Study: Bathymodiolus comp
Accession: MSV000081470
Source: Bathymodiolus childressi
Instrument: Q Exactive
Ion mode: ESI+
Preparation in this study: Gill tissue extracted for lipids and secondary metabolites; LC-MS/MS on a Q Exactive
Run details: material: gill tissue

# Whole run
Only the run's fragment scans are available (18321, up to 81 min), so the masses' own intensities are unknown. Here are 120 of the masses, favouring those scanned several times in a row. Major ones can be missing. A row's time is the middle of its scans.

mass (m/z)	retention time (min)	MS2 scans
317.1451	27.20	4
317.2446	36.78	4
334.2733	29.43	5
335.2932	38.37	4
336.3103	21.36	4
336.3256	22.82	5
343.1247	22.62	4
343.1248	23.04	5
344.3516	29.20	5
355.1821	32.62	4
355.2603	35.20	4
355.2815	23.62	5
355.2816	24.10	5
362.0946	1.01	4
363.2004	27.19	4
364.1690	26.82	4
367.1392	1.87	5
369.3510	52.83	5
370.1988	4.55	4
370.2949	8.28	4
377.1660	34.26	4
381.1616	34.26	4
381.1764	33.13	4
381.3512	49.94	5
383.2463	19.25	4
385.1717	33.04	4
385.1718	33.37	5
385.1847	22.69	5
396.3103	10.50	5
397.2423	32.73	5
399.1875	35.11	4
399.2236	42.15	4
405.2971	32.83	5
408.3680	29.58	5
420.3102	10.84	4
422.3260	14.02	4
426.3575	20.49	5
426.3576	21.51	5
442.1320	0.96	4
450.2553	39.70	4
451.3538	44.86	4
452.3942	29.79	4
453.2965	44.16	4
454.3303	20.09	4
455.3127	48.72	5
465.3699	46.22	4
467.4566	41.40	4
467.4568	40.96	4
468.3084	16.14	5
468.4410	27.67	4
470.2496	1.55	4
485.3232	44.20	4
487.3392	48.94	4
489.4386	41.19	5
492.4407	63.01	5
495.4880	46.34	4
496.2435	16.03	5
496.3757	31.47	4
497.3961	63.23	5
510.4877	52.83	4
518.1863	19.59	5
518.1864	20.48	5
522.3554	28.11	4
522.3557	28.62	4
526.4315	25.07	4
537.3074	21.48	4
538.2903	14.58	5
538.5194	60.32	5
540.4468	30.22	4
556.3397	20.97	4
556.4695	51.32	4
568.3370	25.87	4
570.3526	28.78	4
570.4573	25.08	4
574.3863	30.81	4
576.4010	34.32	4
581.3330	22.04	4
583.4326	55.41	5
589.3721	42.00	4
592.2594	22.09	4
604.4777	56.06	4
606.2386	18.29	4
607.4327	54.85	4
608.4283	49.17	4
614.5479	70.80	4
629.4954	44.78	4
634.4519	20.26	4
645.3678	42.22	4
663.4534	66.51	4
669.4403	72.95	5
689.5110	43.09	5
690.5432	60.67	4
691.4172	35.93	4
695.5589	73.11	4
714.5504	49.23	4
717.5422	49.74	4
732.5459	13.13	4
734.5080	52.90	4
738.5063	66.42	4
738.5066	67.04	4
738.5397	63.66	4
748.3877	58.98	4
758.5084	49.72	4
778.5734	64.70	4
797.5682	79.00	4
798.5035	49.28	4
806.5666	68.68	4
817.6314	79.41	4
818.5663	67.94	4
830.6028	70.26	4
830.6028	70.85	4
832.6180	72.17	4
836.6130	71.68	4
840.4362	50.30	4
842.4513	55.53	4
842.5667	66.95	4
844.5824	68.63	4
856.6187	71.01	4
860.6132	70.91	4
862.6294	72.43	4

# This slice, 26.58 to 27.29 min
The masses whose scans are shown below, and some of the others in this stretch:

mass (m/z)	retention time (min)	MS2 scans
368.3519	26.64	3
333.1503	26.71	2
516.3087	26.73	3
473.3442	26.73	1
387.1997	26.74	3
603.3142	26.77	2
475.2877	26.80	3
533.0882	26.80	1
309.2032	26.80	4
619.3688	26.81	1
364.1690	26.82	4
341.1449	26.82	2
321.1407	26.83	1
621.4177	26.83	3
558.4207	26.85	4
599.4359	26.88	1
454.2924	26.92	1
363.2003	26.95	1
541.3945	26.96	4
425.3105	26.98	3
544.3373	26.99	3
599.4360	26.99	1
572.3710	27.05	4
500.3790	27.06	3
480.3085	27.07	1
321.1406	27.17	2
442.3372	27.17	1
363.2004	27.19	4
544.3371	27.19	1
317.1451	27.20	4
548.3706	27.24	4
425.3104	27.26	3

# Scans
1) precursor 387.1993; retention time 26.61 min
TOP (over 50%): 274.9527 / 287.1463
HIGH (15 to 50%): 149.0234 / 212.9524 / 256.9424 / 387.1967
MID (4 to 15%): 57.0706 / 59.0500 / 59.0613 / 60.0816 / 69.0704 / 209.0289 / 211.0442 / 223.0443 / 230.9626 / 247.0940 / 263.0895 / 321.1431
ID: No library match. No confident formula. Fragments with one fitting formula: 69.0704 C5H9+, 57.0706 C4H9+.

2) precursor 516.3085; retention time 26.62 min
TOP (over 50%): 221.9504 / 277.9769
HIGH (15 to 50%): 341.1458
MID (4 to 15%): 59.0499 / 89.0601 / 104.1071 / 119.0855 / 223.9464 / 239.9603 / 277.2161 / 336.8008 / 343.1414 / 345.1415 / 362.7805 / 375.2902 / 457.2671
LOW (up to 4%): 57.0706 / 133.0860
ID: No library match. No confident formula. Fragments with one fitting formula: 104.1071 C5H14NO+, 89.0601 C4H9O2+, 59.0499 C3H7O+.

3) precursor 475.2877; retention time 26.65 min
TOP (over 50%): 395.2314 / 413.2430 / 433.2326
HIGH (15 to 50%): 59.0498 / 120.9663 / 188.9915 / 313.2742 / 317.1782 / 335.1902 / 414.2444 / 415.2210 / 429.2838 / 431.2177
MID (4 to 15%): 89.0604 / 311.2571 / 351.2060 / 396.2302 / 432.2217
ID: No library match. No confident formula. Losses from the precursor: CH2O2 to 429.2838. Fragments with one fitting formula: 89.0604 C4H9O2+, 59.0498 C3H7O+.

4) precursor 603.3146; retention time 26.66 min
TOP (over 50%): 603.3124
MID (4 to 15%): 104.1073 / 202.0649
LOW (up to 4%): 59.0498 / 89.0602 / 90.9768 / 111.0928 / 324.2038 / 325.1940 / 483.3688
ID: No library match. No confident formula. Fragments with one fitting formula: 104.1073 C5H14NO+, 89.0602 C4H9O2+, 59.0498 C3H7O+. Commonly read as 104.1073 (choline), 89.0602 (polyethylene glycol unit), though other structures fit.

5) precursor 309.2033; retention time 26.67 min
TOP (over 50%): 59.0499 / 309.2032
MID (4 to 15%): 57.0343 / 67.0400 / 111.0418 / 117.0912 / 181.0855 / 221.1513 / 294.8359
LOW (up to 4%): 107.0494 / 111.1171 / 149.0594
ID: Tentatively 2,2,4-Trimethyl-1,3-pentadienol diisobutyrate, CC(C)C(=O)OCC(C)(C)C(OC(=O)C(C)C)C(C)C (C16H30O4, [M+Na]+).
Candidates for C16H30O4 [M+Na]+, with the chance of each:
  2,2,4-Trimethyl-1,3-pentadienol diisobutyrate, CC(C)C(=O)OCC(C)(C)C(OC(=O)C(C)C)C(C)C (52%)
  not listed (48%)
Fragment ions:
  m/z 57.0343 C3H5O+
  m/z 59.0499 C3H7O+
  m/z 107.0494 C7H7O+
  m/z 111.0418 C4H8NaO2+
  m/z 117.0912 C6H13O2+
  m/z 221.1513 C12H22NaO2+ (loss of C4H8O2)
  m/z 309.2032 C16H30NaO4+ (precursor)

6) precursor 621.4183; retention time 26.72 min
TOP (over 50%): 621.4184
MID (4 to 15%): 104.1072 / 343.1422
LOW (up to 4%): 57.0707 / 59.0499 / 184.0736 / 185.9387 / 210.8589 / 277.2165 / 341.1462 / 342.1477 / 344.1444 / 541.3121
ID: Composition C30H62NaO11+; not identified further. This ion alone may not settle the call.

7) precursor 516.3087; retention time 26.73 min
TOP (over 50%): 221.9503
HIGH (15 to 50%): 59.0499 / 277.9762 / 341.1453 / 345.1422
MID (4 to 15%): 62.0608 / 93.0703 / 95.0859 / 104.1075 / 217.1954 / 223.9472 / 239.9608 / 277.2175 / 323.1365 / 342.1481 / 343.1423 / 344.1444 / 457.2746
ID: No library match. No confident formula. Fragments with one fitting formula: 104.1075 C5H14NO+, 95.0859 C7H11+, 62.0608 C2H8NO+.

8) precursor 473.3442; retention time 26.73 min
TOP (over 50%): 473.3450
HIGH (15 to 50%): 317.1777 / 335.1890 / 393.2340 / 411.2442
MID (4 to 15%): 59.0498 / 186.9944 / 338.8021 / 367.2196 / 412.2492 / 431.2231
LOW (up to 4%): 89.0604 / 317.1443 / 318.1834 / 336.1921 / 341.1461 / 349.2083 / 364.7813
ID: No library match. No confident formula. Fragments with one fitting formula: 89.0604 C4H9O2+, 59.0498 C3H7O+.

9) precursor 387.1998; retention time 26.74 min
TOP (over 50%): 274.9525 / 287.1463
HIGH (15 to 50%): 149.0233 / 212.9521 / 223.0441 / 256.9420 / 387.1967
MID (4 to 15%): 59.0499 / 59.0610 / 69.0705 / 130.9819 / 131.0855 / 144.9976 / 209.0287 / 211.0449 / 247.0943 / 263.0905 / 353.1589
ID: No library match. No confident formula. Fragments with one fitting formula: 149.0233 C8H5O3+, 131.0855 C10H11+, 69.0705 C5H9+, 59.0610 C2H7N2+, 59.0499 C3H7O+. Commonly read as 149.0233 (phthalate), though other structures fit.

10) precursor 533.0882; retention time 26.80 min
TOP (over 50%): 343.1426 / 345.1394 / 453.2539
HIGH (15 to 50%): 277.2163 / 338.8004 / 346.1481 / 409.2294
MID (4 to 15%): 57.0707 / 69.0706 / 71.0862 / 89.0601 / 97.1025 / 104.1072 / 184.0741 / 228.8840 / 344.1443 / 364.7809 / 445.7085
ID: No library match. No confident formula. Fragments with one fitting formula: 104.1072 C5H14NO+, 89.0601 C4H9O2+, 71.0862 C5H11+, 69.0706 C5H9+.

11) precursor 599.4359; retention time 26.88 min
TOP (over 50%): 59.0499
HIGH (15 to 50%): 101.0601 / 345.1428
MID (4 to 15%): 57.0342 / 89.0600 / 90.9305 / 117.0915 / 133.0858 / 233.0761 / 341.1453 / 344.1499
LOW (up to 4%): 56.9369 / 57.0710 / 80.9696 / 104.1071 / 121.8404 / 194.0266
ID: [M+H]+ of C30H62O11: PPG (10), CC(O)COC(C)COC(C)COC(C)COC(C)COC(C)COC(C)COC(C)COC(C)COC(C)CO, or an isomer much like it. Likely class: Organooxygen compounds.
Candidates for C30H62O11 [M+H]+, with the chance of each:
  PPG (10), CC(O)COC(C)COC(C)COC(C)COC(C)COC(C)COC(C)COC(C)COC(C)COC(C)CO (35%)
  CC(O)COC(C)COC(C)COC(C)COC(C)COCC(C)OCC(C)OCC(C)OCC(C)OCC(C)O (4%)
  not listed (61%)
Fragment ions:
  m/z 57.0342 C3H5O+
  m/z 59.0499 C3H7O+
  m/z 89.0600 C4H9O2+
  m/z 101.0601 C5H9O2+
  m/z 117.0915 C6H13O2+
  m/z 133.0858 C6H13O3+

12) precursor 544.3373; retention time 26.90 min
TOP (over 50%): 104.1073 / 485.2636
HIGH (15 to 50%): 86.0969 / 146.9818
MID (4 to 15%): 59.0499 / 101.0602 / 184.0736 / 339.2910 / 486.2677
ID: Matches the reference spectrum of LPC 18:1: C26H52NO7P, ion [M+Na]+. (lysophosphatidylcholine).
Fragment ions:
  m/z 86.0969 C5H12N+
  m/z 104.1073 C5H14NO+
  m/z 146.9818 C2H5NaO4P+
  m/z 339.2910 C21H39O3+
  m/z 485.2636 C23H43NaO7P+ (loss of C3H9N)

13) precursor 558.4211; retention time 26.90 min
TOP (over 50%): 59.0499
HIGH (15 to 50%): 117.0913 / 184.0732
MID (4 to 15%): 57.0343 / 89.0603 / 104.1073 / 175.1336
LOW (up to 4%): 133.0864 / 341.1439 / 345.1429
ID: PPG (9), CC(O)COC(C)COC(C)COC(C)COC(C)COC(C)COC(C)COC(C)COC(C)CO; C27H56O10, [M+NH4]+. No standard was run. Likely class: Organooxygen compounds.
Candidates for C27H56O10 [M+NH4]+, with the chance of each:
  PPG (9), CC(O)COC(C)COC(C)COC(C)COC(C)COC(C)COC(C)COC(C)COC(C)CO (91%)
  not listed (9%)
Fragment ions:
  m/z 57.0343 C3H5O+
  m/z 59.0499 C3H7O+
  m/z 89.0603 C4H9O2+ (*COC(C)CO)
  m/z 117.0913 C6H13O2+
  m/z 175.1336 C9H19O3+

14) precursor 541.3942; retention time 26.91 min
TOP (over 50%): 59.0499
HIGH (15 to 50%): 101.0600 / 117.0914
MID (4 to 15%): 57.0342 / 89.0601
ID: [M+H]+ of C27H56O10: PPG (9), CC(O)COC(C)COC(C)COC(C)COC(C)COC(C)COC(C)COC(C)COC(C)CO, or an isomer much like it. Likely class: Organooxygen compounds.
Candidates for C27H56O10 [M+H]+, with the chance of each:
  PPG (9), CC(O)COC(C)COC(C)COC(C)COC(C)COC(C)COC(C)COC(C)COC(C)CO (46%)
  not listed (54%)
Fragment ions:
  m/z 57.0342 C3H5O+
  m/z 59.0499 C3H7O+
  m/z 89.0601 C4H9O2+
  m/z 101.0600 C5H9O2+
  m/z 117.0914 C6H13O2+

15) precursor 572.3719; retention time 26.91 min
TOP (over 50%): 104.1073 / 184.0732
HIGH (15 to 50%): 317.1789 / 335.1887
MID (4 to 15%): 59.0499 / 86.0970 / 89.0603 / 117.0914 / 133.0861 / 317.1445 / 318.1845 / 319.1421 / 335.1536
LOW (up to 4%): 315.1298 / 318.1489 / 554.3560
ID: Lipid: LPC 22:4 (C30H54NO7P, [M+H]+).
Fragment ions:
  m/z 59.0499 C3H7O+
  m/z 86.0970 C5H12N+
  m/z 104.1073 C5H14NO+
  m/z 117.0914 C6H13O2+
  m/z 184.0732 C5H15NO4P+

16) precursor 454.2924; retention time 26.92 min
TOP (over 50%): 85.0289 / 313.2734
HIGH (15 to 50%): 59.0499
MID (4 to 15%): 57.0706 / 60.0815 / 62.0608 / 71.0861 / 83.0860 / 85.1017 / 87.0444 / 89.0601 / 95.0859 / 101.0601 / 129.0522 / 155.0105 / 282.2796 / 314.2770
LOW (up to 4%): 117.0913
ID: Lipid: LPE 16:0 (C21H44NO7P, [M+H]+).
Fragment ions:
  m/z 57.0706 C4H9+
  m/z 59.0499 C3H7O+
  m/z 62.0608 C2H8NO+
  m/z 71.0861 C5H11+
  m/z 83.0860 C6H11+
  m/z 85.0289 C4H5O2+
  m/z 85.1017 C6H13+
  m/z 87.0444 C4H7O2+
  m/z 89.0601 C4H9O2+
  m/z 95.0859 C7H11+
  m/z 101.0601 C5H9O2+
  m/z 155.0105 C3H8O5P+
  m/z 282.2796 C18H36NO+

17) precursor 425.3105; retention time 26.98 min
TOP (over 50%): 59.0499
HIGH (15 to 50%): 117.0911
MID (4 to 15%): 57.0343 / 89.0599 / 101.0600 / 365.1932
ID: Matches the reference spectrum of PPG (7). Formula C21H44O8, ion [M+H]+, structure CC(O)COC(C)COC(C)COC(C)COC(C)COC(C)COC(C)CO. A positional isomer or stereoisomer could give the same spectrum. Compound class: Organooxygen compounds.
Fragment ions:
  m/z 57.0343 C3H5O+
  m/z 59.0499 C3H7O+
  m/z 89.0599 C4H9O2+ (*COC(C)CO)
  m/z 117.0911 C6H13O2+

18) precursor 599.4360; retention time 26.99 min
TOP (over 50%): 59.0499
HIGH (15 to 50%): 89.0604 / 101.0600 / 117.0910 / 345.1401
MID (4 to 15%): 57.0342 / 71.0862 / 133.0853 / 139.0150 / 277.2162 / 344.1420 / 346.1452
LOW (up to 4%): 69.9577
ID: [M+H]+ of C30H62O11: PPG (10), CC(O)COC(C)COC(C)COC(C)COC(C)COC(C)COC(C)COC(C)COC(C)COC(C)CO, or an isomer much like it. Likely class: Organooxygen compounds.
Candidates for C30H62O11 [M+H]+, with the chance of each:
  PPG (10), CC(O)COC(C)COC(C)COC(C)COC(C)COC(C)COC(C)COC(C)COC(C)COC(C)CO (36%)
  CC(O)COC(C)COC(C)COC(C)COC(C)COCC(C)OCC(C)OCC(C)OCC(C)OCC(C)O (4%)
  not listed (60%)
Fragment ions:
  m/z 57.0342 C3H5O+
  m/z 59.0499 C3H7O+
  m/z 71.0862 C5H11+
  m/z 89.0604 C4H9O2+
  m/z 101.0600 C5H9O2+
  m/z 117.0910 C6H13O2+
  m/z 133.0853 C6H13O3+
  m/z 277.2162 C18H29O2+
  m/z 345.1401 C12H25O11+

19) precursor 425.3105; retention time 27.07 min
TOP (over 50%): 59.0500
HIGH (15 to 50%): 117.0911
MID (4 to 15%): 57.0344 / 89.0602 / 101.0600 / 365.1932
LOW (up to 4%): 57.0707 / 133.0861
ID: PPG (7), C21H44O8, [M+H]+, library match (level 2). SMILES CC(O)COC(C)COC(C)COC(C)COC(C)COC(C)COC(C)CO Stereochemistry is not determined. Compound class: Organooxygen compounds.
Fragment ions:
  m/z 57.0344 C3H5O+
  m/z 59.0500 C3H7O+
  m/z 89.0602 C4H9O2+ (*COC(C)CO)
  m/z 117.0911 C6H13O2+

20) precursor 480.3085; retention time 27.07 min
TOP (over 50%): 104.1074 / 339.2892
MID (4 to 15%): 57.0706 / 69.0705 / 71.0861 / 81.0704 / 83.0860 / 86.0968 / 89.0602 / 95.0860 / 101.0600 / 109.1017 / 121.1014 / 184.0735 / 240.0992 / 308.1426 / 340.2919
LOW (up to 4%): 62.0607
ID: Composition C23H47NO7P+; not identified further. Likely class: Glycerophospholipids.
Fragment ions:
  m/z 57.0706 C4H9+
  m/z 69.0705 C5H9+
  m/z 71.0861 C5H11+
  m/z 81.0704 C6H9+
  m/z 83.0860 C6H11+
  m/z 86.0968 C5H12N+
  m/z 89.0602 C4H9O2+
  m/z 95.0860 C7H11+
  m/z 101.0600 C5H9O2+
  m/z 104.1074 C5H14NO+
  m/z 109.1017 C8H13+
  m/z 121.1014 C9H13+
  m/z 184.0735 C5H15NO4P+
  m/z 339.2892 C21H39O3+

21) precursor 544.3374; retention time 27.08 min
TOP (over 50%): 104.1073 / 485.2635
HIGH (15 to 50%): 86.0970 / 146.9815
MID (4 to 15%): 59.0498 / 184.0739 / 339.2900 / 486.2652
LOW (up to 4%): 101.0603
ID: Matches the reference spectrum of LPC 18:1: C26H52NO7P, ion [M+Na]+. Double-bond position and branching are not determined. Belongs to lysophosphatidylcholine.
Fragment ions:
  m/z 86.0970 C5H12N+
  m/z 104.1073 C5H14NO+
  m/z 146.9815 C2H5NaO4P+
  m/z 339.2900 C21H39O3+
  m/z 485.2635 C23H43NaO7P+ (loss of C3H9N)

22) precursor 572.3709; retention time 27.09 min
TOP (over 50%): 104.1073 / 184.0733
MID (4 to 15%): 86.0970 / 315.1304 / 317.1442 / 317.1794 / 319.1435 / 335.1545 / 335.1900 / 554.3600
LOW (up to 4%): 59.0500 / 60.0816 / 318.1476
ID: LPC 22:4, C30H54NO7P, [M+H]+; lysophosphatidylcholine by its class-specific fragments.
Fragment ions:
  m/z 86.0970 C5H12N+
  m/z 104.1073 C5H14NO+
  m/z 184.0733 C5H15NO4P+
  m/z 554.3600 C30H53NO6P+ (loss of H2O)

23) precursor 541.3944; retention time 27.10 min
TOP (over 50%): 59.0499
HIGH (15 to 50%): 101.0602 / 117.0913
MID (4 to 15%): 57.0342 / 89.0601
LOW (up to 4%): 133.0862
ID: [M+H]+ of C27H56O10: PPG (9), CC(O)COC(C)COC(C)COC(C)COC(C)COC(C)COC(C)COC(C)COC(C)CO, or an isomer much like it. Likely class: Organooxygen compounds.
Candidates for C27H56O10 [M+H]+, with the chance of each:
  PPG (9), CC(O)COC(C)COC(C)COC(C)COC(C)COC(C)COC(C)COC(C)COC(C)CO (46%)
  not listed (54%)
Fragment ions:
  m/z 57.0342 C3H5O+
  m/z 59.0499 C3H7O+
  m/z 89.0601 C4H9O2+
  m/z 101.0602 C5H9O2+
  m/z 117.0913 C6H13O2+

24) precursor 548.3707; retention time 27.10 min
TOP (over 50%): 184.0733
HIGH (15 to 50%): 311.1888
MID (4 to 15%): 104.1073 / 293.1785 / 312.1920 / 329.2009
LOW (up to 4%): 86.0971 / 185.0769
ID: [M+H]+ of LPC 20:2, C28H54NO7P (rule-based lipid annotation). Double-bond position and branching are not determined.
Fragment ions:
  m/z 104.1073 C5H14NO+
  m/z 184.0733 C5H15NO4P+

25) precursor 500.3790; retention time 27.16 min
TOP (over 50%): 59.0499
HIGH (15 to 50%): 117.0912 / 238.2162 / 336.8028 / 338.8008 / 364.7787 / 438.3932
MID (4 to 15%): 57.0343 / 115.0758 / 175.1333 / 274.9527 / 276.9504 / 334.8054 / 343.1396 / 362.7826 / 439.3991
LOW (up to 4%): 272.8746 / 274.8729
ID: Composition C24H54NO9+; not identified further. Likely class: Organooxygen compounds.
Fragment ions:
  m/z 57.0343 C3H5O+
  m/z 59.0499 C3H7O+
  m/z 115.0758 C6H11O2+
  m/z 117.0912 C6H13O2+
  m/z 175.1333 C9H19O3+
  m/z 238.2162 C15H28NO+

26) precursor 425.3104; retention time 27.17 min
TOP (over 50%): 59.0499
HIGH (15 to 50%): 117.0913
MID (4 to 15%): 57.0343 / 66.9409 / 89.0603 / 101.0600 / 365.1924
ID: Formula C21H44O8, ion [M+H]+. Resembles PPG (7) (CC(O)COC(C)COC(C)COC(C)COC(C)COC(C)COC(C)CO) but not peak for peak; possibly an isomer.
Fragment ions:
  m/z 57.0343 C3H5O+
  m/z 59.0499 C3H7O+
  m/z 89.0603 C4H9O2+
  m/z 117.0913 C6H13O2+

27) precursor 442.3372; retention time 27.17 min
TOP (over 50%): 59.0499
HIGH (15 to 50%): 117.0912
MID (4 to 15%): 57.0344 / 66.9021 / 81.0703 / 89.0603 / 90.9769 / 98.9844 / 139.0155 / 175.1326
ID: [M+NH4]+ of C21H44O8: PPG (7), CC(O)COC(C)COC(C)COC(C)COC(C)COC(C)COC(C)CO, or an isomer much like it.
Candidates for C21H44O8 [M+NH4]+, with the chance of each:
  PPG (7), CC(O)COC(C)COC(C)COC(C)COC(C)COC(C)COC(C)CO (33%)
  CC(O)COCC(C)OCC(C)OCC(C)OCC(C)OCC(C)OCC(C)O (6%)
  not listed (61%)
Fragment ions:
  m/z 57.0344 C3H5O+
  m/z 59.0499 C3H7O+
  m/z 81.0703 C6H9+
  m/z 89.0603 C4H9O2+
  m/z 117.0912 C6H13O2+
  m/z 175.1326 C9H19O3+

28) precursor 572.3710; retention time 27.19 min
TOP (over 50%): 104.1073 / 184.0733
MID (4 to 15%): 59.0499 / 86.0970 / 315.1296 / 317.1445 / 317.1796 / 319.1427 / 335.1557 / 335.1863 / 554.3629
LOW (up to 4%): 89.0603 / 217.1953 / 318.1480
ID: lysophosphatidylcholine; LPC 22:4; C30H54NO7P; [M+H]+.
Fragment ions:
  m/z 59.0499 C3H7O+
  m/z 86.0970 C5H12N+
  m/z 104.1073 C5H14NO+
  m/z 184.0733 C5H15NO4P+
  m/z 554.3629 C30H53NO6P+ (loss of H2O)

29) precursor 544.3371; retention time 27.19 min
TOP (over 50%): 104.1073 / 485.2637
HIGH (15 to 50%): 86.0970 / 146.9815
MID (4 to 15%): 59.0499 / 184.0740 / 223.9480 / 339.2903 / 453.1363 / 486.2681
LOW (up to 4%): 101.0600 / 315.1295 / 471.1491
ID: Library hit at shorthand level: LPC 18:1 | C26H52NO7P | [M+Na]+. The chain is known only by its carbons and double bonds.
Fragment ions:
  m/z 86.0970 C5H12N+
  m/z 104.1073 C5H14NO+
  m/z 146.9815 C2H5NaO4P+
  m/z 339.2903 C21H39O3+
  m/z 485.2637 C23H43NaO7P+ (loss of C3H9N)

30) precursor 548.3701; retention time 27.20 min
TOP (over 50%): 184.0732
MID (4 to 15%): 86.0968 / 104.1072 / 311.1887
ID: LPC 20:2, C28H54NO7P, [M+H]+; lysophosphatidylcholine by its class-specific fragments.
Fragment ions:
  m/z 86.0968 C5H12N+
  m/z 104.1072 C5H14NO+
  m/z 184.0732 C5H15NO4P+

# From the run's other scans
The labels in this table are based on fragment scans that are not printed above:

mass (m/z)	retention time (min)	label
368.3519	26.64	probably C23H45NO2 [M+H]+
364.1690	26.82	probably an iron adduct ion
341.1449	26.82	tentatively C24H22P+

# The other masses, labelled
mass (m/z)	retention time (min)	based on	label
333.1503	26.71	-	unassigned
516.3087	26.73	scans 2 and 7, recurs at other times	unassigned (perhaps background, or a peak's tail)
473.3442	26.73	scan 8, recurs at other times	unassigned (perhaps background, or a peak's tail)
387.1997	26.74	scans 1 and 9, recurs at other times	unassigned (perhaps background, or a peak's tail)
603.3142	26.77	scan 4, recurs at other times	unassigned (perhaps background, or a peak's tail)
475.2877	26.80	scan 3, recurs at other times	unassigned (perhaps background, or a peak's tail)
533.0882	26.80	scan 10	unassigned
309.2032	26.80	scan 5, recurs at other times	tentatively 2,2,4-Trimethyl-1,3-pentadienol diisobutyrate, C16H30O4 [M+Na]+, usually a lab contaminant (perhaps background, or a peak's tail)
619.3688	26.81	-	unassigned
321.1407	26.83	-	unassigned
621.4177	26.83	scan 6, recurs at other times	probably C30H62NaO11+ (perhaps background, or a peak's tail)
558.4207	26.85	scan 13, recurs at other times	PPG (9), C27H56O10 [M+NH4]+, usually a lab contaminant (perhaps background, or a peak's tail)
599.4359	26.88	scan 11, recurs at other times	PPG (10) or an isomer, C30H62O11 [M+H]+, usually a lab contaminant (perhaps background, or a peak's tail)
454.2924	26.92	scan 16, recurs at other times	LPE 16:0, C21H44NO7P [M+H]+ (perhaps background, or a peak's tail)
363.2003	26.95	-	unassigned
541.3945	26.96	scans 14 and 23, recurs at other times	PPG (9) or an isomer, C27H56O10 [M+H]+, usually a lab contaminant (perhaps background, or a peak's tail)
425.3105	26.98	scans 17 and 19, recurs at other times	putatively PPG (7), C21H44O8 [M+H]+, usually a lab contaminant (perhaps background, or a peak's tail)
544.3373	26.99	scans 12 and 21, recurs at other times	putatively LPC 18:1, C26H52NO7P [M+Na]+ (perhaps background, or a peak's tail)
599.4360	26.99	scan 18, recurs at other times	PPG (10) or an isomer, C30H62O11 [M+H]+, usually a lab contaminant (perhaps background, or a peak's tail)
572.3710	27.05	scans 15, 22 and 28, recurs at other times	LPC 22:4, C30H54NO7P [M+H]+ (perhaps background, or a peak's tail)
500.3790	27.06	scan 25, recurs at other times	C24H54NO9+ (perhaps background, or a peak's tail)
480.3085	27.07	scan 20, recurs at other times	C23H47NO7P+ (perhaps background, or a peak's tail)
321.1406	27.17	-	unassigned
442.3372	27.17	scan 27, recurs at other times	PPG (7) or an isomer, C21H44O8 [M+NH4]+, usually a lab contaminant (perhaps background, or a peak's tail)
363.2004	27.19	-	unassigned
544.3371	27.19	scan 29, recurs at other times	putatively LPC 18:1, C26H52NO7P [M+Na]+ (perhaps background, or a peak's tail)
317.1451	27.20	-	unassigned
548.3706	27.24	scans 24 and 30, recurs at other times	LPC 20:2, C28H54NO7P [M+H]+ (perhaps background, or a peak's tail)
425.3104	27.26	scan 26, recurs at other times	tentatively PPG (7) or an isomer, C21H44O8 [M+H]+, usually a lab contaminant (perhaps background, or a peak's tail)